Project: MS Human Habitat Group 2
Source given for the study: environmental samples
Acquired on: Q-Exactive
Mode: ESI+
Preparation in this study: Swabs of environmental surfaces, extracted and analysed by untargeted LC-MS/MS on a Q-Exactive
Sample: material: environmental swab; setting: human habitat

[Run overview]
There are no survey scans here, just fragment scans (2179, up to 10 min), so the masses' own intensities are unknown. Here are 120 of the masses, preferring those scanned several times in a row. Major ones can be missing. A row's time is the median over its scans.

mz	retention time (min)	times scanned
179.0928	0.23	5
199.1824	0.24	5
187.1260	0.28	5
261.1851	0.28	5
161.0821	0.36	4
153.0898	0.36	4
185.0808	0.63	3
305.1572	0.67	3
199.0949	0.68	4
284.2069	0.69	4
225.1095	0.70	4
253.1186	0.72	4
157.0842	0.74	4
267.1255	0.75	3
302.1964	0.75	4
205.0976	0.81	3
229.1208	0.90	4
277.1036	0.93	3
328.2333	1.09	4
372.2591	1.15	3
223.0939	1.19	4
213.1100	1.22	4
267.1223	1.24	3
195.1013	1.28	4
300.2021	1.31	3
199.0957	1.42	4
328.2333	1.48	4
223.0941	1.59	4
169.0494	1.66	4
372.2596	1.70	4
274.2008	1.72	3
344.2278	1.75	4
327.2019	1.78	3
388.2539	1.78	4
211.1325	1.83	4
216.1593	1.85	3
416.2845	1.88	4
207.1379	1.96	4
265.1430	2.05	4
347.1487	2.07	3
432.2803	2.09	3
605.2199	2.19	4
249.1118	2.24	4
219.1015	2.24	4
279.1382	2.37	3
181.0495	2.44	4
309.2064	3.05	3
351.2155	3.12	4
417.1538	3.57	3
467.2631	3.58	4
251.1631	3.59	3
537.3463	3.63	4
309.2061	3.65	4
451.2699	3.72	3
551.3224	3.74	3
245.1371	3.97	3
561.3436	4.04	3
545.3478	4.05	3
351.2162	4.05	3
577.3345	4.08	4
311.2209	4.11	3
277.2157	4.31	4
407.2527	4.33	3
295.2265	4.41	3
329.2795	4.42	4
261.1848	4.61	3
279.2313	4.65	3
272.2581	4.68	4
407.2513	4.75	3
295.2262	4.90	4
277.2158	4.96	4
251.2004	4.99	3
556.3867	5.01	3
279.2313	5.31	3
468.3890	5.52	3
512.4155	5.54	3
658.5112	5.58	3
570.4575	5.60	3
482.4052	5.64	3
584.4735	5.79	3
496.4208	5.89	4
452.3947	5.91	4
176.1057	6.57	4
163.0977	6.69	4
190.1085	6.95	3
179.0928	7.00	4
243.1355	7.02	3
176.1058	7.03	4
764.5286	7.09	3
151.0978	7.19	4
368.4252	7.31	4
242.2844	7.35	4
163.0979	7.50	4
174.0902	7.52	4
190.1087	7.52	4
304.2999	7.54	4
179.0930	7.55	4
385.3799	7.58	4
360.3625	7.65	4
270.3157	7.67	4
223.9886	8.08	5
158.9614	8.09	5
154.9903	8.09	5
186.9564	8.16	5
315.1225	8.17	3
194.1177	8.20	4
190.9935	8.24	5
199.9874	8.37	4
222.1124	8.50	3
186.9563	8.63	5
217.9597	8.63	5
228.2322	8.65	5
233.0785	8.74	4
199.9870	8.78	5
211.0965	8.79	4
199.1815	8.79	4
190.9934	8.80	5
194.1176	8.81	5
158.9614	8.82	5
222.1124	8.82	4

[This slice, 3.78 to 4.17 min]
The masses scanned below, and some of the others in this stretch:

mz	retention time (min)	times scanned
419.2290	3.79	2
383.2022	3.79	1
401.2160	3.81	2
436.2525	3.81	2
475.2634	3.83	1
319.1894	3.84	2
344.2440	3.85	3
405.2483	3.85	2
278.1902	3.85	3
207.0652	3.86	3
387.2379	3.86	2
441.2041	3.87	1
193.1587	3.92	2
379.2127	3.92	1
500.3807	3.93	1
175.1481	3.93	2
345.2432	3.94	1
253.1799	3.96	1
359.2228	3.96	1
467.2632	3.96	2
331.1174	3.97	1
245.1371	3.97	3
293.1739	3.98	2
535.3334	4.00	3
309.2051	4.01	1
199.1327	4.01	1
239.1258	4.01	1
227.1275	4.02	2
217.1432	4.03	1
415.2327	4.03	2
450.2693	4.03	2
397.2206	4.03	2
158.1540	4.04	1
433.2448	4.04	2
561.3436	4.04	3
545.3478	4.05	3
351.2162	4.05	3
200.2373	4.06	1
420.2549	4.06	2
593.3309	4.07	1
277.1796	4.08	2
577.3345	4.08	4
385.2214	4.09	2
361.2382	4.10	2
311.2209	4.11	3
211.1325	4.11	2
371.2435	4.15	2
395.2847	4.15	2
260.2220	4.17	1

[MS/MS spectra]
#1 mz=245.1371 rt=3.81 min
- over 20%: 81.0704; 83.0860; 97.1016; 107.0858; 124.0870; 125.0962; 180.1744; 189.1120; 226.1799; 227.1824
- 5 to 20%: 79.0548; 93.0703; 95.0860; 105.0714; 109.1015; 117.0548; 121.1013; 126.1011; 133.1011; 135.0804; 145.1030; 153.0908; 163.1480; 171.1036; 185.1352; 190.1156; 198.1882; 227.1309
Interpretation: Low-mass fragments fit 133.1011 C10H13+, 124.0870 C6H10N3+, 117.0548 C5H9O3+, 109.1015 C8H13+, 107.0858 C8H11+, 97.1016 C7H13+, 95.0860 C7H11+, 93.0703 C7H9+, 83.0860 C6H11+, 81.0704 C6H9+, 79.0548 C6H7+. Ranked ion formulas (unconfirmed): C12H21O5+ 0.25. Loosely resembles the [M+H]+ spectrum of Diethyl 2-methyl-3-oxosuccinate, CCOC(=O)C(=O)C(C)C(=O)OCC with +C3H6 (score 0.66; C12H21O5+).

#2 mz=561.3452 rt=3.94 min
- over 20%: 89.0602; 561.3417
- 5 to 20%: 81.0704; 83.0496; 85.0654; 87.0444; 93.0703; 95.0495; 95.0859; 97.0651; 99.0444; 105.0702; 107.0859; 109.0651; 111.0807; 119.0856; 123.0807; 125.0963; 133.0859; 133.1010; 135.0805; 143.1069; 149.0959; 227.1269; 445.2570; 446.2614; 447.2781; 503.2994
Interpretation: Low-mass fragments fit 143.1069 C8H15O2+, 133.1010 C10H13+, 133.0859 C6H13O3+, 119.0856 C9H11+, 111.0807 C7H11O+, 109.0651 C7H9O+, 107.0859 C8H11+, 105.0702 C8H9+, 99.0444 C5H7O2+, 97.0651 C6H9O+, 95.0859 C7H11+, 95.0495 C6H7O+, 93.0703 C7H9+, 89.0602 C4H9O2+, 87.0444 C4H7O2+, 85.0654 C5H9O+, 83.0496 C5H7O+, 81.0704 C6H9+. Commonly read as 133.0859 (polyethylene glycol unit), 89.0602 (polyethylene glycol unit), though other structures fit.

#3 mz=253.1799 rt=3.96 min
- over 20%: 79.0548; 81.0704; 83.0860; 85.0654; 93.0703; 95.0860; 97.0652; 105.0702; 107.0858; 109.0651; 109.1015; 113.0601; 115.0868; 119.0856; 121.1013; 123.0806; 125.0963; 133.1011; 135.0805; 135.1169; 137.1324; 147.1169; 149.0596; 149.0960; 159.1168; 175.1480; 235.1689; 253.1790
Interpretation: Ion C15H25O3+, likely [M+H]+ of C15H24O3; structure open.
Peaks: 79.0548 C6H7+ | 81.0704 C6H9+ | 83.0860 C6H11+ | 85.0654 C5H9O+ | 93.0703 C7H9+ | 95.0860 C7H11+ | 97.0652 C6H9O+ | 105.0702 C8H9+ | 107.0858 C8H11+ | 109.0651 C7H9O+ | 109.1015 C8H13+ | 113.0601 C6H9O2+ | 119.0856 C9H11+ | 133.1011 C10H13+ | 135.1169 C10H15+ | 137.1324 C10H17+ | 147.1169 C11H15+ | 149.0960 C10H13O+ | 159.1168 C12H15+ | 175.1480 C13H19+ (loss of C2H6O3) | 235.1689 C15H23O2+ (loss of H2O) | 253.1790 C15H25O3+ (precursor)

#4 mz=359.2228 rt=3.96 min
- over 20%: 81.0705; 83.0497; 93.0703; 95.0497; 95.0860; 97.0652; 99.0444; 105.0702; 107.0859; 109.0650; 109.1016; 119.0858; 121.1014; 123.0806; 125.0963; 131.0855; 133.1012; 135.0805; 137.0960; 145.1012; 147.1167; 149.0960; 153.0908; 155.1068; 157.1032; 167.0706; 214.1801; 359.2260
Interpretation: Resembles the [M+H]+ spectrum of Allethrin (C=CCC1=C(C)C(OC(=O)C2C(C=C(C)C)C2(C)C)CC1=O, m/z 303.1955); the precursor differs by +C3H4O. Formula C22H30O4, [M+H]+. The scaffold is a hypothesis.
Peaks: 81.0705 C6H9+ | 83.0497 C5H7O+ | 93.0703 C7H9+ | 95.0497 C6H7O+ | 95.0860 C7H11+ | 97.0652 C6H9O+ | 99.0444 C5H7O2+ | 105.0702 C8H9+ | 107.0859 C8H11+ | 109.0650 C7H9O+ | 109.1016 C8H13+ | 119.0858 C9H11+ | 131.0855 C10H11+ | 133.1012 C10H13+ | 137.0960 C9H13O+ | 145.1012 C11H13+ | 147.1167 C11H15+ | 149.0960 C10H13O+ | 153.0908 C9H13O2+ | 167.0706 C9H11O3+ | 359.2260 C22H31O4+ (precursor)

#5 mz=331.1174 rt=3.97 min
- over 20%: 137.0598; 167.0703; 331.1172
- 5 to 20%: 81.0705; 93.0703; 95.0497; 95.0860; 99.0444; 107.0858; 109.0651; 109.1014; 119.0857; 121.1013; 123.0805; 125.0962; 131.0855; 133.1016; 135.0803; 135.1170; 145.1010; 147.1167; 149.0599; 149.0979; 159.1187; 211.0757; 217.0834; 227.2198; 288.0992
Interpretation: The ion is C18H19O6+.
Peaks: 81.0705 C6H9+ | 93.0703 C7H9+ | 95.0497 C6H7O+ | 95.0860 C7H11+ | 99.0444 C5H7O2+ | 107.0858 C8H11+ | 109.0651 C7H9O+ | 109.1014 C8H13+ | 119.0857 C9H11+ | 131.0855 C10H11+ | 133.1016 C10H13+ | 135.1170 C10H15+ | 137.0598 C8H9O2+ | 145.1010 C11H13+ | 147.1167 C11H15+ | 149.0599 C9H9O2+ | 167.0703 C9H11O3+ | 211.0757 C14H11O2+ | 288.0992 C16H16O5+• | 331.1172 C18H19O6+ (precursor)

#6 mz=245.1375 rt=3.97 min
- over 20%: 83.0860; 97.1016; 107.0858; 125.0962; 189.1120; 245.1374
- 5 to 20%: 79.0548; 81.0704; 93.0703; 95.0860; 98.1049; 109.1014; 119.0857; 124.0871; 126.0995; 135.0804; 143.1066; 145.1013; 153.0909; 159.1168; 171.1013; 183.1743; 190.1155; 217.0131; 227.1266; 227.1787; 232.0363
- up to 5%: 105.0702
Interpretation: The ion is C12H21O5+.
Peaks: 79.0548 C6H7+ | 81.0704 C6H9+ | 83.0860 C6H11+ | 93.0703 C7H9+ | 95.0860 C7H11+ | 97.1016 C7H13+ | 105.0702 C8H9+ | 107.0858 C8H11+ | 109.1014 C8H13+ | 119.0857 C9H11+ | 143.1066 C8H15O2+ | 145.1013 C11H13+ | 153.0909 C9H13O2+ (loss of C3H8O3) | 171.1013 C9H15O3+ (loss of C3H6O2) | 189.1120 C9H17O4+ (loss of C3H4O) | 245.1374 C12H21O5+ (precursor)

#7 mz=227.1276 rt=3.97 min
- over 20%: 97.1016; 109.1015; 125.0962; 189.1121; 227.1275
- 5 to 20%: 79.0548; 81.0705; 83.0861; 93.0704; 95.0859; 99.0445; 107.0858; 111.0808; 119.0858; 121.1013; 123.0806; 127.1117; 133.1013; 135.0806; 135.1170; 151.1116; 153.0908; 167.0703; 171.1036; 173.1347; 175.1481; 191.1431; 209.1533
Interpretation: The ion is C12H19O4+. Possibly formed in the source.
Peaks: 79.0548 C6H7+ | 81.0705 C6H9+ | 83.0861 C6H11+ | 93.0704 C7H9+ | 95.0859 C7H11+ | 97.1016 C7H13+ | 99.0445 C5H7O2+ | 107.0858 C8H11+ | 109.1015 C8H13+ | 111.0808 C7H11O+ | 119.0858 C9H11+ | 127.1117 C8H15O+ | 133.1013 C10H13+ (loss of C2H6O4) | 135.1170 C10H15+ (loss of C2H4O4) | 151.1116 C10H15O+ (loss of C2H4O3) | 153.0908 C9H13O2+ (loss of C3H6O2) | 167.0703 C9H11O3+ (loss of C3H8O) | 189.1121 C9H17O4+ (loss of C3H2) | 227.1275 C12H19O4+ (precursor)

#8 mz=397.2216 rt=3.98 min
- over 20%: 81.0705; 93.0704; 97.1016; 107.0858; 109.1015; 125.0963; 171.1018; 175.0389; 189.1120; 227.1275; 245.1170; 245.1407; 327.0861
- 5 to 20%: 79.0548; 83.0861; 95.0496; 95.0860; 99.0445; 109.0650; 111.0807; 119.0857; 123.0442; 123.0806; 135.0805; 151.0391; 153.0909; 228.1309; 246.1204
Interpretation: Ranked ion formulas (unconfirmed): C21H33O7+ 0.59. The first would be C21H32O7 as [M+H]+. Assuming C21H33O7+: assigned ions: 227.1275 C12H19O4+, 189.1120 C9H17O4+, 175.0389 C10H7O3+, 171.1018 C9H15O3+, 153.0909 C9H13O2+, 151.0391 C8H7O3+, 123.0442 C7H7O2+, 119.0857 C9H11+, 111.0807 C7H11O+, 109.1015 C8H13+, 109.0650 C7H9O+, 107.0858 C8H11+, 99.0445 C5H7O2+, 97.1016 C7H13+, 95.0860 C7H11+, 95.0496 C6H7O+, 93.0704 C7H9+, 83.0861 C6H11+, 81.0705 C6H9+, 79.0548 C6H7+.

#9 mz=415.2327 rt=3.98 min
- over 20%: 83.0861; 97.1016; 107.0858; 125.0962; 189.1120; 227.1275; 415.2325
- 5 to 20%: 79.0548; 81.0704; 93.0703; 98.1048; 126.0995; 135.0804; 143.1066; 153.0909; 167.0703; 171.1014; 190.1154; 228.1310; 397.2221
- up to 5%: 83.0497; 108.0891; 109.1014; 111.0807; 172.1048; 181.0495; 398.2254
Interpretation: The ion is C21H35O8+.
Peaks: 79.0548 C6H7+ | 81.0704 C6H9+ | 83.0861 C6H11+ | 93.0703 C7H9+ | 97.1016 C7H13+ | 107.0858 C8H11+ | 143.1066 C8H15O2+ | 153.0909 C9H13O2+ | 167.0703 C9H11O3+ | 171.1014 C9H15O3+ | 189.1120 C9H17O4+ | 227.1275 C12H19O4+ | 397.2221 C21H33O7+ (loss of H2O) | 415.2325 C21H35O8+ (precursor)

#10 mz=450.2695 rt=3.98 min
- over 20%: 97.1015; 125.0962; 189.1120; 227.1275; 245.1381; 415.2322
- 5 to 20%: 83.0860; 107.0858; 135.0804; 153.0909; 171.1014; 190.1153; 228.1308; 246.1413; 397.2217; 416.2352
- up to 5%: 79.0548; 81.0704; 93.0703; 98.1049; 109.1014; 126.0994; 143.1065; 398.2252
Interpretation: Ion formula probably C21H40NO9+.
Peaks: 83.0860 C6H11+ | 97.1015 C7H13+ | 107.0858 C8H11+ | 153.0909 C9H13O2+ | 171.1014 C9H15O3+ | 189.1120 C9H17O4+ | 227.1275 C12H19O4+ | 245.1381 C12H21O5+ | 397.2217 C21H33O7+ (loss of 2 H2O + NH3) | 415.2322 C21H35O8+ (loss of H2O + NH3)

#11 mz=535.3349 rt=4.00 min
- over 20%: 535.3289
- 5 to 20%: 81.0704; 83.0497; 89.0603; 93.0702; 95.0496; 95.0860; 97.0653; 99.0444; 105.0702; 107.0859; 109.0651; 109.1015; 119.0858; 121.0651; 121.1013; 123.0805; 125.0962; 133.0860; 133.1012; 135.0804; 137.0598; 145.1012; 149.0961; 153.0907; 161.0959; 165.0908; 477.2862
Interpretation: Low-mass fragments fit 149.0961 C10H13O+, 145.1012 C11H13+, 133.1012 C10H13+, 133.0860 C6H13O3+, 121.0651 C8H9O+, 119.0858 C9H11+, 109.1015 C8H13+, 109.0651 C7H9O+, 107.0859 C8H11+, 105.0702 C8H9+, 99.0444 C5H7O2+, 97.0653 C6H9O+, 95.0860 C7H11+, 95.0496 C6H7O+, 93.0702 C7H9+, 89.0603 C4H9O2+, 83.0497 C5H7O+, 81.0704 C6H9+. Commonly read as 133.0860 (polyethylene glycol unit), 89.0603 (polyethylene glycol unit), though other structures fit.

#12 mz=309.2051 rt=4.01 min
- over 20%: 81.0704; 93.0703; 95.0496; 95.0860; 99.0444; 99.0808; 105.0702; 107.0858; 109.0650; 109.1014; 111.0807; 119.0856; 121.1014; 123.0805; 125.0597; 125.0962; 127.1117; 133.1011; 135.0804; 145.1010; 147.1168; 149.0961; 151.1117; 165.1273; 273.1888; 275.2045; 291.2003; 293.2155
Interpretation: The ion is C18H29O4+.
Peaks: 81.0704 C6H9+ | 93.0703 C7H9+ | 95.0496 C6H7O+ | 95.0860 C7H11+ | 99.0444 C5H7O2+ | 99.0808 C6H11O+ | 105.0702 C8H9+ | 107.0858 C8H11+ | 109.0650 C7H9O+ | 109.1014 C8H13+ | 111.0807 C7H11O+ | 119.0856 C9H11+ | 125.0597 C7H9O2+ | 127.1117 C8H15O+ | 133.1011 C10H13+ | 145.1010 C11H13+ | 147.1168 C11H15+ | 149.0961 C10H13O+ | 151.1117 C10H15O+ | 165.1273 C11H17O+

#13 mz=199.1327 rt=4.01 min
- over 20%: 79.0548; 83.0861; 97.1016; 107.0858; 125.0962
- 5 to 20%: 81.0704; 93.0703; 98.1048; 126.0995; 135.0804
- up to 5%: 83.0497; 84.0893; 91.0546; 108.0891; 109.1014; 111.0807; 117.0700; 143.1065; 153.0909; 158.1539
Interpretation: The ion is C11H19O3+.
Ranked candidates for C11H20O4 [M+H-H2O]+: azelaic acid monoethyl ester, CCOC(=O)CCCCCCCC(=O)O 0.30 | not listed 0.70
Peaks: 79.0548 C6H7+ | 81.0704 C6H9+ | 83.0861 C6H11+ | 93.0703 C7H9+ | 97.1016 C7H13+ | 107.0858 C8H11+ (loss of C3H8O3) | 109.1014 C8H13+ (loss of C3H6O3) | 111.0807 C7H11O+ (loss of C4H8O2) | 153.0909 C9H13O2+ (loss of C2H6O)

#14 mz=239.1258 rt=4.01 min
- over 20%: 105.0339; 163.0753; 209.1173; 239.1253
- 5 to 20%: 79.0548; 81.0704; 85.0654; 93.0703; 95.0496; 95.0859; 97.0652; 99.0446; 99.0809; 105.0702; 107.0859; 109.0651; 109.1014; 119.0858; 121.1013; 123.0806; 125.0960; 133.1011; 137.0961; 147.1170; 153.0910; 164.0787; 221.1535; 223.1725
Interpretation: Ion C11H20NaO4+, likely [M+Na]+ of C11H20O4; structure open. This ion alone may not settle the call.
Peaks: 79.0548 C6H7+ | 81.0704 C6H9+ | 85.0654 C5H9O+ | 93.0703 C7H9+ | 95.0496 C6H7O+ | 95.0859 C7H11+ | 97.0652 C6H9O+ | 99.0446 C5H7O2+ | 99.0809 C6H11O+ | 105.0339 C7H5O+ | 105.0702 C8H9+ | 107.0859 C8H11+ | 109.0651 C7H9O+ | 109.1014 C8H13+ | 119.0858 C9H11+ | 133.1011 C10H13+ | 137.0961 C9H13O+ | 147.1170 C11H15+ | 153.0910 C9H13O2+ | 239.1253 C11H20NaO4+ (precursor)

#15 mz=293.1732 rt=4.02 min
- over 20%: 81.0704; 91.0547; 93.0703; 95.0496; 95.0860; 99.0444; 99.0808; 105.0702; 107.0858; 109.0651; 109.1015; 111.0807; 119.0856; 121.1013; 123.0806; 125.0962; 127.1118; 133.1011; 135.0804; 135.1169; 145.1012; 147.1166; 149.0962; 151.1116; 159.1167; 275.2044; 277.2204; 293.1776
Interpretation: Precursor loses C6H10O4 to 147.1166. Low-mass fragments fit 159.1167 C12H15+, 149.0962 C10H13O+, 147.1166 C11H15+, 145.1012 C11H13+, 135.1169 C10H15+, 133.1011 C10H13+, 127.1118 C8H15O+, 119.0856 C9H11+, 111.0807 C7H11O+, 109.1015 C8H13+, 109.0651 C7H9O+, 107.0858 C8H11+, 105.0702 C8H9+, 99.0808 C6H11O+, 99.0444 C5H7O2+, 95.0860 C7H11+, 95.0496 C6H7O+, 93.0703 C7H9+, 91.0547 C7H7+, 81.0704 C6H9+. Commonly read as 91.0547 (benzyl or tropylium), though other structures fit. Ranked ion formulas (unconfirmed): C17H25O4+ 0.40. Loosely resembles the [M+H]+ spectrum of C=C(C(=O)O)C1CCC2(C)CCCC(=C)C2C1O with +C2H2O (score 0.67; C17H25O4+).

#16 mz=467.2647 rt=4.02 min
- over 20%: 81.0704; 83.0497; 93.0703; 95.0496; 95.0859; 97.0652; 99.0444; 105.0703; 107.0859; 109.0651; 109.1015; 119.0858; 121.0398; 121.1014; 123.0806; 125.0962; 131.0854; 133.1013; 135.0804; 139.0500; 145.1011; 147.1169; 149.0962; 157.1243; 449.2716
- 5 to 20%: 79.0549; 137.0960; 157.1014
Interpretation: Low-mass fragments fit 157.1014 C12H13+, 149.0962 C10H13O+, 147.1169 C11H15+, 145.1011 C11H13+, 139.0500 C6H7N2O2+, 137.0960 C9H13O+, 133.1013 C10H13+, 131.0854 C10H11+, 119.0858 C9H11+, 109.1015 C8H13+, 109.0651 C7H9O+, 107.0859 C8H11+, 105.0703 C8H9+, 99.0444 C5H7O2+, 97.0652 C6H9O+, 95.0859 C7H11+, 95.0496 C6H7O+, 93.0703 C7H9+, 83.0497 C5H7O+, 81.0704 C6H9+, 79.0549 C6H7+. Ranked ion formulas (unconfirmed): C26H35N4O4+ 0.29.

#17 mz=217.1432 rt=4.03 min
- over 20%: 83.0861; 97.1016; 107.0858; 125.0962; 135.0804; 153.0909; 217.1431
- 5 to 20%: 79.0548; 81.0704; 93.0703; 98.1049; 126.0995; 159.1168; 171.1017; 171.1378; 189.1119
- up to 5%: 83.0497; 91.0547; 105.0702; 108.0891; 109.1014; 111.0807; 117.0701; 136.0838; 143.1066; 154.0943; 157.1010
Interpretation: Comes out with scan 14, and together they fit one molecule, C11H20O4, as [M+Na]+ there and [M+H]+ here. Tentatively azelaic acid monoethyl ester, CCOC(=O)CCCCCCCC(=O)O (C11H20O4, [M+H]+).
Ranked candidates for C11H20O4 [M+H]+: azelaic acid monoethyl ester, CCOC(=O)CCCCCCCC(=O)O 0.55 | Undecanedioic acid, O=C(O)CCCCCCCCCC(=O)O 0.03 | not listed 0.42
Peaks: 79.0548 C6H7+ | 81.0704 C6H9+ | 83.0861 C6H11+ | 93.0703 C7H9+ | 97.1016 C7H13+ | 107.0858 C8H11+ | 143.1066 C8H15O2+ (loss of C3H6O2) | 153.0909 C9H13O2+ | 171.1017 C9H15O3+ (loss of C2H6O) | 171.1378 C10H19O2+ (loss of CH2O2) | 189.1119 C9H17O4+ (loss of C2H4) | 217.1431 C11H21O4+ (precursor)

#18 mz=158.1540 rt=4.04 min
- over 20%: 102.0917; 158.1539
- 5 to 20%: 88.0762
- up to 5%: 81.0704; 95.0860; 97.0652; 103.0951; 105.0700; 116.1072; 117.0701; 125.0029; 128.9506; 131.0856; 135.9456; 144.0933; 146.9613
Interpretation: Ion C9H20NO+, likely [M+H]+ of C9H19NO; structure open.
Peaks: 88.0762 C4H10NO+ (loss of C5H10) | 102.0917 C5H12NO+ (loss of C4H8) | 116.1072 C6H14NO+ (loss of C3H6) | 158.1539 C9H20NO+ (precursor)

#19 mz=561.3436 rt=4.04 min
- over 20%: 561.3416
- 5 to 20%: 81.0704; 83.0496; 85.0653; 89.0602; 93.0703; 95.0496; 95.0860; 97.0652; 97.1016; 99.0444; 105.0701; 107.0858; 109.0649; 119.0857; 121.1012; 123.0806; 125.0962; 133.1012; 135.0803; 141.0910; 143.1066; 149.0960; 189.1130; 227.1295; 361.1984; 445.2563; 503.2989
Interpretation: Low-mass fragments fit 143.1066 C8H15O2+, 141.0910 C8H13O2+, 133.1012 C10H13+, 119.0857 C9H11+, 109.0649 C7H9O+, 107.0858 C8H11+, 105.0701 C8H9+, 99.0444 C5H7O2+, 97.1016 C7H13+, 97.0652 C6H9O+, 95.0860 C7H11+, 95.0496 C6H7O+, 93.0703 C7H9+, 89.0602 C4H9O2+, 85.0653 C5H9O+, 83.0496 C5H7O+, 81.0704 C6H9+. Commonly read as 89.0602 (polyethylene glycol unit), though other structures fit.

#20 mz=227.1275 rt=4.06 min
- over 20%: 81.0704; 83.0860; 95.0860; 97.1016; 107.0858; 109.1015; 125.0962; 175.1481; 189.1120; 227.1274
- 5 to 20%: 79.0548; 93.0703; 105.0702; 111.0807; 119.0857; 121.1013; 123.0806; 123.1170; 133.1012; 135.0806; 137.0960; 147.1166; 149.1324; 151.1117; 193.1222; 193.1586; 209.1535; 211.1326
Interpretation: The ion is C12H19O4+. Possibly formed in the source.
Peaks: 79.0548 C6H7+ | 81.0704 C6H9+ | 83.0860 C6H11+ | 93.0703 C7H9+ | 95.0860 C7H11+ | 97.1016 C7H13+ | 105.0702 C8H9+ | 107.0858 C8H11+ | 109.1015 C8H13+ | 111.0807 C7H11O+ | 119.0857 C9H11+ | 123.1170 C9H15+ | 133.1012 C10H13+ (loss of C2H6O4) | 137.0960 C9H13O+ (loss of C3H6O3) | 147.1166 C11H15+ (loss of CH4O4) | 149.1324 C11H17+ (loss of CH2O4) | 151.1117 C10H15O+ (loss of C2H4O3) | 189.1120 C9H17O4+ (loss of C3H2) | 227.1274 C12H19O4+ (precursor)

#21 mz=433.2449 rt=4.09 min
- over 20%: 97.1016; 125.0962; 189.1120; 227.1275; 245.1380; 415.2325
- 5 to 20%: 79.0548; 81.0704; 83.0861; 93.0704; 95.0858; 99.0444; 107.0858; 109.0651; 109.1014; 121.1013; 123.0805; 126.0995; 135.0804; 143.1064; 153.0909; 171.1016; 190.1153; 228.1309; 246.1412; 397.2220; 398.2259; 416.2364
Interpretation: Reads as magnesium adduct ion (MgC18H39N3O5S+).

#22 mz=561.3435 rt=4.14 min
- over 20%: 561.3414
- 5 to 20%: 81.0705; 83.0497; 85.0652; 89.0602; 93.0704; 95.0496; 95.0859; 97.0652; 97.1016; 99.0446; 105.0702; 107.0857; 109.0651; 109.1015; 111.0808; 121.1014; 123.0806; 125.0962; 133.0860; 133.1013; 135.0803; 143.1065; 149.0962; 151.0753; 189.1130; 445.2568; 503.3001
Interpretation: Low-mass fragments fit 149.0962 C10H13O+, 133.1013 C10H13+, 133.0860 C6H13O3+, 111.0808 C7H11O+, 109.1015 C8H13+, 109.0651 C7H9O+, 107.0857 C8H11+, 105.0702 C8H9+, 99.0446 C5H7O2+, 97.1016 C7H13+, 97.0652 C6H9O+, 95.0859 C7H11+, 95.0496 C6H7O+, 93.0704 C7H9+, 89.0602 C4H9O2+, 85.0652 C5H9O+, 83.0497 C5H7O+, 81.0705 C6H9+. Commonly read as 133.0860 (polyethylene glycol unit), 89.0602 (polyethylene glycol unit), though other structures fit. Ranked ion formulas (unconfirmed): C32H49O8+ 0.34.

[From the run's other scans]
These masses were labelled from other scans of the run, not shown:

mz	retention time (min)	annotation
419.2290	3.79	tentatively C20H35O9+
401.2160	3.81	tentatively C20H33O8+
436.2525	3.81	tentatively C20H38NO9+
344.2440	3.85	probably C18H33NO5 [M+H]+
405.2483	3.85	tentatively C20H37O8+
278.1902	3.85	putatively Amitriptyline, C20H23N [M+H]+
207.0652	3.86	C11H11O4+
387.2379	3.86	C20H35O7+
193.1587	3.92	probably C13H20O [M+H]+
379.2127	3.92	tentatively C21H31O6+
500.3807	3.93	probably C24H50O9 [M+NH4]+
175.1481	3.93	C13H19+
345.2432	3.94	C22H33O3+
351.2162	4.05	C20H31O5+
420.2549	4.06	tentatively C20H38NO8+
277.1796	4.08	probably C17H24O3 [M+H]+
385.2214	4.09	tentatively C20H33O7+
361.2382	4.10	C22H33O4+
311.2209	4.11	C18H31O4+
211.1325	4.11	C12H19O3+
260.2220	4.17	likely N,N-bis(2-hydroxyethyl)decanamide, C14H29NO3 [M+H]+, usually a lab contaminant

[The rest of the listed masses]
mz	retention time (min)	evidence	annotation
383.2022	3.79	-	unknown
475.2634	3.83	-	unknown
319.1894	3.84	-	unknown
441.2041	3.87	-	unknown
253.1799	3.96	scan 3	probably C15H24O3 [M+H]+
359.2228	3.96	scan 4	probably C22H30O4 [M+H]+
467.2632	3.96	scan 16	unknown
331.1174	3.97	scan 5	C18H19O6+
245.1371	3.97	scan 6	C12H21O5+
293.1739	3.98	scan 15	unknown
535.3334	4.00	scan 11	unknown
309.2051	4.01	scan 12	C18H29O4+
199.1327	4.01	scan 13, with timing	probably [M+H-H2O]+ of the molecule that gives 217.1432 (tentatively azelaic acid monoethyl ester)
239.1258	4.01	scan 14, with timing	probably [M+Na]+ of the molecule that gives 217.1432 (tentatively azelaic acid monoethyl ester)
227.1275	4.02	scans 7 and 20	C12H19O4+
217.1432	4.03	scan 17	tentatively azelaic acid monoethyl ester, C11H20O4 [M+H]+
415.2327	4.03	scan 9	C21H35O8+
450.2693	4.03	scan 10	tentatively C21H40NO9+
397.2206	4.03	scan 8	unknown
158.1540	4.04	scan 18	probably C9H19NO [M+H]+
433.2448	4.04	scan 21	probably a magnesium adduct ion
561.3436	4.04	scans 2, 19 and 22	unknown
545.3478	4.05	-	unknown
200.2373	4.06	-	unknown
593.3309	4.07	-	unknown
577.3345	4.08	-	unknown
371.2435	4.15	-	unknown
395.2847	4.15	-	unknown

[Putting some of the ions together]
- At 4.03 min, 3 masses probably come from one molecule, tentatively azelaic acid monoethyl ester (C11H20O4): 217.1432 [M+H]+, 239.1258 [M+Na]+ and 199.1327 [M+H-H2O]+.